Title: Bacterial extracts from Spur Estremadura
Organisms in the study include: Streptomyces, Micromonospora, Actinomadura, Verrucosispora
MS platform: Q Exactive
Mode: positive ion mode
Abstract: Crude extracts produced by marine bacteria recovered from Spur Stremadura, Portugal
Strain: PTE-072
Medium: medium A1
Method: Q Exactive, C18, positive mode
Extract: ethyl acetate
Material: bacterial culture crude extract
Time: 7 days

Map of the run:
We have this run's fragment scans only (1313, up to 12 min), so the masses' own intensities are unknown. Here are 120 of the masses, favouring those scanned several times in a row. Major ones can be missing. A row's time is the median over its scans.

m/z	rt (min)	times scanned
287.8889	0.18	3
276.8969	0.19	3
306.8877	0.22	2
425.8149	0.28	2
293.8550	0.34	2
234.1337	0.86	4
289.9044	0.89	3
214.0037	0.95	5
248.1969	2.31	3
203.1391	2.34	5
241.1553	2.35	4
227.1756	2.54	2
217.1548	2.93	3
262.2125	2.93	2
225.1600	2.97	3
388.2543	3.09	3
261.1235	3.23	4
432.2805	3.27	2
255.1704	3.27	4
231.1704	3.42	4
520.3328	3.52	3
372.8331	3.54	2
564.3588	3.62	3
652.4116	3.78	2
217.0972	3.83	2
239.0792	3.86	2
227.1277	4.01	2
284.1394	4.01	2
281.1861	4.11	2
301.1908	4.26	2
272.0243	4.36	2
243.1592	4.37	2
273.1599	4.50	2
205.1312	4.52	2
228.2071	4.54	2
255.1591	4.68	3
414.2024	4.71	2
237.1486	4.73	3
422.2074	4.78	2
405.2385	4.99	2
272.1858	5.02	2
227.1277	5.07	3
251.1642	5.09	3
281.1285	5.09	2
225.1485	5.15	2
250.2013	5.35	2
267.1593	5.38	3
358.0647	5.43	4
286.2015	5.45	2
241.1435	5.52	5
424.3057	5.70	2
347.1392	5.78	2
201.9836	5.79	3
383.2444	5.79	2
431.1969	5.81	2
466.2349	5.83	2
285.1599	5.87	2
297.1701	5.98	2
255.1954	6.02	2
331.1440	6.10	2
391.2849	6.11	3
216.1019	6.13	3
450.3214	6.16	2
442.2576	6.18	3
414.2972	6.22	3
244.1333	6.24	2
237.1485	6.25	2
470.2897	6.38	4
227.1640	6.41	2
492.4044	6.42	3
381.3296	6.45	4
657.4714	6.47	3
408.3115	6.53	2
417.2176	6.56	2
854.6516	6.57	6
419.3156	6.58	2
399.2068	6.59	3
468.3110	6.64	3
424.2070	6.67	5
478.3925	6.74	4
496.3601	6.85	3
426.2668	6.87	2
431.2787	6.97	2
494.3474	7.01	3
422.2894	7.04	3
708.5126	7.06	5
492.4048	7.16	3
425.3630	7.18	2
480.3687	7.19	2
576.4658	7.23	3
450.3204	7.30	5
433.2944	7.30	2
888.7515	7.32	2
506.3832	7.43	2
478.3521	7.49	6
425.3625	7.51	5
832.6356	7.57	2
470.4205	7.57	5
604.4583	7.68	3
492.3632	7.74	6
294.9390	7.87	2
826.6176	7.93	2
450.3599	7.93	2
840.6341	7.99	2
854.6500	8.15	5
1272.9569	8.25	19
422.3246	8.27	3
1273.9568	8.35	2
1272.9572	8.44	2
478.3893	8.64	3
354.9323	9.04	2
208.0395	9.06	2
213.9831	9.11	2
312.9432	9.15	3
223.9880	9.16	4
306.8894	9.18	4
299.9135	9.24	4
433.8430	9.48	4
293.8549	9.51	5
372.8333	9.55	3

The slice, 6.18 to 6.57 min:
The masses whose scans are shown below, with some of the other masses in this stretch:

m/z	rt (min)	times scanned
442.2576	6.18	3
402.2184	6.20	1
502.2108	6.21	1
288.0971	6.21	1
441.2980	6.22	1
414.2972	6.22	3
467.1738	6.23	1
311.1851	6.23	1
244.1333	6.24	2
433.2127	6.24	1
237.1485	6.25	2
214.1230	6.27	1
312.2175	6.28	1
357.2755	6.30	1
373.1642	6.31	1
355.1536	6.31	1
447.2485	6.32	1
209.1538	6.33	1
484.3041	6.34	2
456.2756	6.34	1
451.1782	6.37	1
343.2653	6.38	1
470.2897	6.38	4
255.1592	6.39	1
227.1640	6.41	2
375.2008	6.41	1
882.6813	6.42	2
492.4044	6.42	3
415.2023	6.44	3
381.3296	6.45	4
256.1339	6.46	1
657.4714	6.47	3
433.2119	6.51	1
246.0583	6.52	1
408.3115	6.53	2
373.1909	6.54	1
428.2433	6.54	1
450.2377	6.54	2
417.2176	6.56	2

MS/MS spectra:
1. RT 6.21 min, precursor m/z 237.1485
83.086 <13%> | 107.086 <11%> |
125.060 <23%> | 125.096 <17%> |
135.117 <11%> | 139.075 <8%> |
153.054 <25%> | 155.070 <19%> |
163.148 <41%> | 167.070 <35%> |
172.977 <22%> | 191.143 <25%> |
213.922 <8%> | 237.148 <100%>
C14H21O3+; most likely C14H20O3 as [M+H]+. No structure assigned. (p = 0.84).
Peaks: 83.086 = C6H11+ | 107.086 = C8H11+ | 125.060 = C7H9O2+ | 125.096 = C8H13O+ | 135.117 = C10H15+ | 139.075 = C8H11O2+ loss of C6H10O | 153.054 = C8H9O3+ loss of C6H12 | 155.070 = C8H11O3+ loss of C6H10 | 163.148 = C12H19+ loss of C2H2O3 | 167.070 = C9H11O3+ loss of C5H10 | 191.143 = C13H19O+ loss of CH2O2 | 237.148 = precursor

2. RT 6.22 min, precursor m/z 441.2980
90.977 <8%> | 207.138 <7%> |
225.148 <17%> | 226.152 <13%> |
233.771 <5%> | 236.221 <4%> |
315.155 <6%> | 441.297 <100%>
Best ion formula, uncertain: C26H42NaO4+. A better scan would help confirm this.

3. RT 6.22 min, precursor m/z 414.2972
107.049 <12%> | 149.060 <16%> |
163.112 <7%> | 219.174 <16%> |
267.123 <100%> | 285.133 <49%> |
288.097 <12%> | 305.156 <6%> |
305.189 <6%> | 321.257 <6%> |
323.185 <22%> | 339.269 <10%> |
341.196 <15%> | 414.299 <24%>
Candidate ion formulas, none certain: C19H45NO6P+ 0.23. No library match.

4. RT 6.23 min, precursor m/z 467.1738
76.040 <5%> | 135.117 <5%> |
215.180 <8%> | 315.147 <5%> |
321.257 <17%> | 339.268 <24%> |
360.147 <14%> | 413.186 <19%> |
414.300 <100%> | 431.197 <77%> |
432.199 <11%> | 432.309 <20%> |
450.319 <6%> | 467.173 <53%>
Precursor loses HCl to 431.197. Low-mass fragments fit 135.117 C10H15+, 76.040 C2H6NO2+. No formula scored well. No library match.

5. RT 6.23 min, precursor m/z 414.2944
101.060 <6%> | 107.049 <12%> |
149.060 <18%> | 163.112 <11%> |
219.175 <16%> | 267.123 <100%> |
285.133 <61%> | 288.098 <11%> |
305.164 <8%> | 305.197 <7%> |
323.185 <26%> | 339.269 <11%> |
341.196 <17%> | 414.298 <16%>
Low-mass fragments fit 101.060 C5H9O2+. No formula scored well. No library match.

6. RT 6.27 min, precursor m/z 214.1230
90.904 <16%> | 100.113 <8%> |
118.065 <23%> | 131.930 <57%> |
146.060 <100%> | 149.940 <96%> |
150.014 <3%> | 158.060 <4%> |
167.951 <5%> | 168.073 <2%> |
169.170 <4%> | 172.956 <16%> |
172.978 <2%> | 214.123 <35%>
Best ion formula, uncertain: C14H16NO+. Some main peaks are unassigned, so the spectrum may be mixed.

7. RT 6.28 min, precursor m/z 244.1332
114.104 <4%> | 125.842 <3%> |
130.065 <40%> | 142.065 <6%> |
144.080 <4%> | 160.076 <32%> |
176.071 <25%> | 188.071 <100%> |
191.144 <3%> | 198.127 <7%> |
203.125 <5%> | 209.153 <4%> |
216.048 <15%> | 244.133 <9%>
C15H18NO2+; most likely C15H17NO2 as [M+H]+. No structure assigned. (p = 0.95). Likely class: Indoles and derivatives.
Peaks: 130.065 = C9H8N+ | 142.065 = C10H8N+ | 144.080 = C10H10N+ | 160.076 = C10H10NO+ loss of C5H8O | 176.071 = C10H10NO2+ loss of C5H8 | 188.071 = C11H10NO2+ loss of C4H8 | 244.133 = precursor

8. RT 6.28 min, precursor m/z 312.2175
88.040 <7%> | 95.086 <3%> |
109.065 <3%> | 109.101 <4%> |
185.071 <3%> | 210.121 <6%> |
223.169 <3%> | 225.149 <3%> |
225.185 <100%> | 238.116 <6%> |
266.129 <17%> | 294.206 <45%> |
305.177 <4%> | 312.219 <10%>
The ion is C17H30NO4+. (p = 0.99).
Peaks: 88.040 = C3H6NO2+ | 109.101 = C8H13+ | 225.185 = C14H25O2+ loss of C3H5NO2 | 294.206 = C17H28NO3+ loss of H2O | 312.219 = precursor

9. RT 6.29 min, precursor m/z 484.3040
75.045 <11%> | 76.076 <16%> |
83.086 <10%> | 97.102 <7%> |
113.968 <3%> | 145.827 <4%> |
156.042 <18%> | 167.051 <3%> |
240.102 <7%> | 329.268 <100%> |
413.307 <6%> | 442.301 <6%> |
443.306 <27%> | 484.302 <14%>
Low-mass fragments fit 97.102 C7H13+, 83.086 C6H11+, 76.076 C3H10NO+, 75.045 C3H7O2+. Candidate ion formulas, none certain: C29H42NO5+ 0.14. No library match.

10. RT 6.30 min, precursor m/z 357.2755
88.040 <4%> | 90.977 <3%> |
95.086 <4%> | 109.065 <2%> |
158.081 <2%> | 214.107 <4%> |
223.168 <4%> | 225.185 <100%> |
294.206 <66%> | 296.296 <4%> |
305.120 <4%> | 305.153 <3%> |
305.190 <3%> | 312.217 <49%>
Candidate ion formulas, none certain: C19H37N2O4+ 0.67. If right, neutral C19H36N2O4, [M+H]+. If C19H37N2O4+: peaks explained: 312.217 C17H30NO4+, 294.206 C17H28NO3+, 225.185 C14H25O2+, 214.107 C10H16NO4+. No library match.

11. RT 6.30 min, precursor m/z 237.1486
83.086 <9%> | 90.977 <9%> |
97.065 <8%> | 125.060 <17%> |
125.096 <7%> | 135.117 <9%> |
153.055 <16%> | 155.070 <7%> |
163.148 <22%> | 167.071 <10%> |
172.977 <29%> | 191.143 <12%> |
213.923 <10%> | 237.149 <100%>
C14H21O3+; most likely C14H20O3 as [M+H]+. No structure assigned. (p = 0.82).
Peaks: 83.086 = C6H11+ | 97.065 = C6H9O+ | 125.060 = C7H9O2+ | 125.096 = C8H13O+ | 135.117 = C10H15+ | 153.055 = C8H9O3+ loss of C6H12 | 155.070 = C8H11O3+ loss of C6H10 | 163.148 = C12H19+ loss of C2H2O3 | 167.071 = C9H11O3+ loss of C5H10 | 191.143 = C13H19O+ loss of CH2O2 | 237.149 = precursor

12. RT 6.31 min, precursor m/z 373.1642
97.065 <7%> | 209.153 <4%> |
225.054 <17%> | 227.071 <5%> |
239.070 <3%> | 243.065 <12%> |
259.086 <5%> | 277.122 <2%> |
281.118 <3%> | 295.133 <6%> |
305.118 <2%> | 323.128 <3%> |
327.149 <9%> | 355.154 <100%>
C21H25O6+; most likely C21H24O6 as [M+H]+. No structure assigned. (p = 0.87).
Peaks: 97.065 = C6H9O+ | 209.153 = C13H21O2+ | 225.054 = C14H9O3+ | 227.071 = C14H11O3+ | 243.065 = C14H11O4+ | 295.133 = C19H19O3+ loss of C2H6O3 | 355.154 = C21H23O5+ loss of H2O

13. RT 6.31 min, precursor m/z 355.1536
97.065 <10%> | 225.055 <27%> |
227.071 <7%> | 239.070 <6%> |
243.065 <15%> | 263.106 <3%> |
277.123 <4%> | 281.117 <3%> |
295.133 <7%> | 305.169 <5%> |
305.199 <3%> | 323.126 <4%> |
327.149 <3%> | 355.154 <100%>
Elutes with scan 12, and together they fit one molecule, C21H24O6, as [M+H]+ there and [M+H-H2O]+ here. So this ion is probably C21H23O5+.
Peaks: 97.065 = C6H9O+ | 225.055 = C14H9O3+ | 227.071 = C14H11O3+ | 239.070 = C15H11O3+ | 243.065 = C14H11O4+ | 263.106 = C18H15O2+ loss of C3H8O3 | 277.123 = C19H17O2+ loss of C2H6O3 | 281.117 = C18H17O3+ loss of C3H6O2 | 295.133 = C19H19O3+ loss of C2H4O2 | 355.154 = precursor

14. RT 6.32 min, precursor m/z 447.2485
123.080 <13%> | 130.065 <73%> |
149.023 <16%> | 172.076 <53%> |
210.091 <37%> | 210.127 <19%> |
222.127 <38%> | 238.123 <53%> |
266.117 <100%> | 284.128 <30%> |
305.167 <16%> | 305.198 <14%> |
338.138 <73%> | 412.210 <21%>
Low-mass fragments fit 130.065 C9H8N+. No formula scored well. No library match.

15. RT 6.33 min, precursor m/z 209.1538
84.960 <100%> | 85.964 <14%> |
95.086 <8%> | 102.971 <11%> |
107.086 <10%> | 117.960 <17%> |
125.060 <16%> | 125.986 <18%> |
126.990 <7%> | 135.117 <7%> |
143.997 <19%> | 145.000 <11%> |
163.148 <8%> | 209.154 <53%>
The ion is C13H21O2+. A better scan would help confirm this. Some main peaks are unassigned, so the spectrum may be mixed.

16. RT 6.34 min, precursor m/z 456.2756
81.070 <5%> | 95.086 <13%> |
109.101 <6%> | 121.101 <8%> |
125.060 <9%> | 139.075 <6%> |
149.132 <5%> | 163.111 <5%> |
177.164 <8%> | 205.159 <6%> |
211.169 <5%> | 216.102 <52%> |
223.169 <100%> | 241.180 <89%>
Best ion formula, uncertain: C27H38NO5+. (p = 0.69).
Peaks: 81.070 = C6H9+ | 95.086 = C7H11+ | 109.101 = C8H13+ | 121.101 = C9H13+ | 125.060 = C7H9O2+ | 139.075 = C8H11O2+ | 149.132 = C11H17+ | 163.111 = C11H15O+ | 177.164 = C13H21+ | 205.159 = C14H21O+ | 211.169 = C13H23O2+ | 216.102 = C13H14NO2+ | 223.169 = C14H23O2+ | 241.180 = C14H25O3+

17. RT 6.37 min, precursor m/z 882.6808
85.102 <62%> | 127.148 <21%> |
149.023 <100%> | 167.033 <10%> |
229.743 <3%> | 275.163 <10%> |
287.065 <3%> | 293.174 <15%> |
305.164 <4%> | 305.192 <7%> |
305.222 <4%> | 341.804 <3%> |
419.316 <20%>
Low-mass fragments fit 127.148 C9H19+, 85.102 C6H13+. No formula scored well. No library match.

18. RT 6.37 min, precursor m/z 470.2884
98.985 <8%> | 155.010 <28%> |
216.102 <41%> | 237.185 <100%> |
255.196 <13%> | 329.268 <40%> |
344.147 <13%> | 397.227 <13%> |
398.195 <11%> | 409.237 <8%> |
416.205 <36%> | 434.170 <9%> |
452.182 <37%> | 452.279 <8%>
Best ion formula, uncertain: C28H40NO5+. (p = 0.51).
Peaks: 216.102 = C13H14NO2+ | 237.185 = C15H25O2+ | 255.196 = C15H27O3+ | 397.227 = C24H31NO4+• | 398.195 = C23H28NO5+ loss of C5H12 | 409.237 = C26H33O4+ loss of C2H7NO | 452.279 = C28H38NO4+ loss of H2O

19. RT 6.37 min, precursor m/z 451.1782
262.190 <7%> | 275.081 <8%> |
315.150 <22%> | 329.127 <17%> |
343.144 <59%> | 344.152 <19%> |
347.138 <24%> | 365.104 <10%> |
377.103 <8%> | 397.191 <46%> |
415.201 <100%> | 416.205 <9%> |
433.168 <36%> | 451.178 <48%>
Precursor loses H2O to 433.168, HCl to 415.201. No formula scored well. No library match.

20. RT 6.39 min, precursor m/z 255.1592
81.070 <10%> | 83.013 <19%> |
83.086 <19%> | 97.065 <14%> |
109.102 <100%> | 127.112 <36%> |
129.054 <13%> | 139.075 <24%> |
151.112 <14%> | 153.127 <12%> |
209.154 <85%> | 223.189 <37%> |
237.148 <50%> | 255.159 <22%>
C14H23O4+; most likely C14H22O4 as [M+H]+. No structure assigned. (p = 0.91).
Peaks: 81.070 = C6H9+ | 83.013 = C4H3O2+ | 83.086 = C6H11+ | 97.065 = C6H9O+ | 109.102 = C8H13+ | 127.112 = C8H15O+ | 129.054 = C6H9O3+ | 139.075 = C8H11O2+ | 151.112 = C10H15O+ | 153.127 = C10H17O+ | 209.154 = C13H21O2+ loss of CH2O2 | 237.148 = C14H21O3+ loss of H2O | 255.159 = precursor

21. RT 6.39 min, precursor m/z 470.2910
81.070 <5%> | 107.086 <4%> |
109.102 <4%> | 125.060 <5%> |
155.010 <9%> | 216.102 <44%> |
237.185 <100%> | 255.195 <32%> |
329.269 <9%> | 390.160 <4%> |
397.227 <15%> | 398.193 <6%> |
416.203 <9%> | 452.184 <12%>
Best ion formula, uncertain: C28H40NO5+. (p = 0.51).
Peaks: 81.070 = C6H9+ | 107.086 = C8H11+ | 109.102 = C8H13+ | 125.060 = C7H9O2+ | 216.102 = C13H14NO2+ | 237.185 = C15H25O2+ | 255.195 = C15H27O3+ | 397.227 = C24H31NO4+•

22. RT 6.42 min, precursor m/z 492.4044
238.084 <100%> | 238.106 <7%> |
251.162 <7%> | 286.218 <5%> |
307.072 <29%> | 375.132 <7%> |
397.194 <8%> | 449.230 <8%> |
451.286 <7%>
The ion is C30H54NO4+. A better scan would help confirm this. Some main peaks are unassigned, so the spectrum may be mixed.

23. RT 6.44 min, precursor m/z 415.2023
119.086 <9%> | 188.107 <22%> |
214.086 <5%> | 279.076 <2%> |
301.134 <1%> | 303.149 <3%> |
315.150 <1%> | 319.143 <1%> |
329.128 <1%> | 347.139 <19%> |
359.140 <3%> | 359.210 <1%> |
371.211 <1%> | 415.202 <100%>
Best ion formula, uncertain: C26H27N2O3+. Another ion of the same compound would help confirm this. (p = 0.68).
Peaks: 119.086 = C9H11+ | 188.107 = C12H14NO+ | 214.086 = C13H12NO2+ | 279.076 = C16H11N2O3+ | 301.134 = C20H17N2O+ | 303.149 = C20H19N2O+ | 315.150 = C21H19N2O+ | 347.139 = C21H19N2O3+ loss of C5H8 | 359.140 = C22H19N2O3+ loss of C4H8 | 371.211 = C25H27N2O+ loss of CO2 | 415.202 = precursor

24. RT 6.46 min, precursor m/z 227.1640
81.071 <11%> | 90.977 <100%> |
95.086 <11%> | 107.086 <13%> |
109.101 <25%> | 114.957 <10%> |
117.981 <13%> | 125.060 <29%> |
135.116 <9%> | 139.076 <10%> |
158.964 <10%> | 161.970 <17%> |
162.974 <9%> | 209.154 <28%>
The ion is C13H23O3+.

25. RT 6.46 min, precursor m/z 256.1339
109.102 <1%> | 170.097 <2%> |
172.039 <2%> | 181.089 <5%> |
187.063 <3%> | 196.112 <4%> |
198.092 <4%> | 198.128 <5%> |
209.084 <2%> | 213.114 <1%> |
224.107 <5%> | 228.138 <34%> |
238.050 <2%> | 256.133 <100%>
Best ion formula, uncertain: C16H18NO2+. (p = 0.79).
Peaks: 109.102 = C8H13+ | 170.097 = C12H12N+ loss of C4H6O2 | 172.039 = C10H6NO2+ loss of C6H12 | 181.089 = C13H11N+• | 196.112 = C14H14N+ loss of C2H4O2 | 198.092 = C13H12NO+ loss of C3H6O | 198.128 = C14H16N+ loss of C2H2O2 | 224.107 = C15H14NO+ loss of CH4O | 228.138 = C15H18NO+ loss of CO | 256.133 = precursor

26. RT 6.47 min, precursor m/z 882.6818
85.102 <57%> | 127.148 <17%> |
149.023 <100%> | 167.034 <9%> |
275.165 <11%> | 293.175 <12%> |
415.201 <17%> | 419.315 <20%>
Low-mass fragments fit 127.148 C9H19+, 85.102 C6H13+. No formula scored well. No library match.

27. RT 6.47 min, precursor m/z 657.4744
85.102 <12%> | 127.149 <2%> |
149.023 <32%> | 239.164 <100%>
Low-mass fragments fit 85.102 C6H13+. Candidate ion formulas, none certain: C40H65O7+ 0.31. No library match.

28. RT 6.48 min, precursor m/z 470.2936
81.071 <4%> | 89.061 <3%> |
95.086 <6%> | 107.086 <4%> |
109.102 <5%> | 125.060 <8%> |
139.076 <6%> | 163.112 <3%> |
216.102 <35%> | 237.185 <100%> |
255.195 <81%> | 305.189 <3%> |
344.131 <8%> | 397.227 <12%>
Candidate ion formulas, none certain: C25H44NO5S+ 0.76. If C25H44NO5S+: assigned product ions: 255.195 C15H27O3+, 237.185 C15H25O2+, 216.102 C13H14NO2+, 139.076 C8H11O2+, 125.060 C7H9O2+, 109.102 C8H13+, 95.086 C7H11+, 81.071 C6H9+. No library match. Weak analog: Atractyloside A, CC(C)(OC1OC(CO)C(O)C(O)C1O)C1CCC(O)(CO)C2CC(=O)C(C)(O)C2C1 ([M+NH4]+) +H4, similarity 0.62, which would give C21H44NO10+.

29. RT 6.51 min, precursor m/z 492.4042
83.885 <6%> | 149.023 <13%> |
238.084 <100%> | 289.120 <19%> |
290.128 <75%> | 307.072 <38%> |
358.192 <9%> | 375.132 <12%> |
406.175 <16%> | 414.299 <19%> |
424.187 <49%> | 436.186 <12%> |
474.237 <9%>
The ion is C30H54NO4+. A better scan would help confirm this. Some main peaks are unassigned, so the spectrum may be mixed.

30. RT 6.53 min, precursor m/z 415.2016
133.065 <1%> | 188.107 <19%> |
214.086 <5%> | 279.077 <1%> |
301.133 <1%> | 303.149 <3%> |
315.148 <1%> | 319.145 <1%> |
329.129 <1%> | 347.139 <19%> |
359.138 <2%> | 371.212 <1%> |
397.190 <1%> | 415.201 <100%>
Best ion formula, uncertain: C26H27N2O3+. Another ion of the same compound would help confirm this. (p = 0.72).
Peaks: 133.065 = C9H9O+ | 188.107 = C12H14NO+ | 214.086 = C13H12NO2+ | 279.077 = C16H11N2O3+ | 301.133 = C20H17N2O+ | 303.149 = C20H19N2O+ | 319.145 = C20H19N2O2+ loss of C6H8O | 329.129 = C21H17N2O2+ loss of C5H10O | 347.139 = C21H19N2O3+ loss of C5H8 | 359.138 = C22H19N2O3+ loss of C4H8 | 397.190 = C26H25N2O2+ loss of H2O | 415.201 = precursor

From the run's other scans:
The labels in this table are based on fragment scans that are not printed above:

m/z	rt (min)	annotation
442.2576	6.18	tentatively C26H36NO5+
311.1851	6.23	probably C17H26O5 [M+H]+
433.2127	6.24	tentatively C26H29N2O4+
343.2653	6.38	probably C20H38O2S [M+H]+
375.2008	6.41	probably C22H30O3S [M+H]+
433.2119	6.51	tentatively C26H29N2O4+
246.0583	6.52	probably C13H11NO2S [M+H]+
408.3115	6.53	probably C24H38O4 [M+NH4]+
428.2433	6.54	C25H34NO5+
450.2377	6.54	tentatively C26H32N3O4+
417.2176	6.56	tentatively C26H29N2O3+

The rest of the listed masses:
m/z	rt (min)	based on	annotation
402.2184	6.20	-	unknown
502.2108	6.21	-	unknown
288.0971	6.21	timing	probably [M+2Na-H]+ of the molecule that gives 244.1333 (C15H17NO2)
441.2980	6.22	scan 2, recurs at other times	tentatively C26H42NaO4+ (perhaps background, or a peak's tail)
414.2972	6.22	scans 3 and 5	unknown
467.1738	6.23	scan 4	unknown
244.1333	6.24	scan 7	probably C15H17NO2 [M+H]+
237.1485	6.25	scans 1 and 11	probably C14H20O3 [M+H]+
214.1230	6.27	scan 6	tentatively C14H16NO+ (the spectrum may be mixed)
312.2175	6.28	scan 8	C17H30NO4+
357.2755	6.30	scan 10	unknown
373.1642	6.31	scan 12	probably C21H24O6 [M+H]+
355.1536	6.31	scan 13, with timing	probably [M+H-H2O]+ of the molecule that gives 373.1642 (C21H24O6)
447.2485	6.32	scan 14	unknown
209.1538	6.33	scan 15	probably C13H21O2+ (the spectrum may be mixed)
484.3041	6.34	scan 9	unknown
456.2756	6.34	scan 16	tentatively C27H38NO5+
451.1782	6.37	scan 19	unknown
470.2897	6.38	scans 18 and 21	tentatively C28H40NO5+
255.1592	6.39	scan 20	probably C14H22O4 [M+H]+
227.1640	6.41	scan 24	probably C13H23O3+
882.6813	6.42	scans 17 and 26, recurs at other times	unknown (perhaps background, or a peak's tail)
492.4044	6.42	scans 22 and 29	probably C30H54NO4+ (the spectrum may be mixed)
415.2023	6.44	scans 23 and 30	tentatively C26H27N2O3+
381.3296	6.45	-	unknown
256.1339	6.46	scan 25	tentatively C16H18NO2+
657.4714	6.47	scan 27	unknown
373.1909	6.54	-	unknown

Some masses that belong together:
- At 6.24 min, 2 masses probably come from one molecule, C15H17NO2: 244.1333 [M+H]+ and 288.0971 [M+2Na-H]+.
- At 6.31 min, 2 masses probably come from one molecule, C21H24O6: 373.1642 [M+H]+ and 355.1536 [M+H-H2O]+.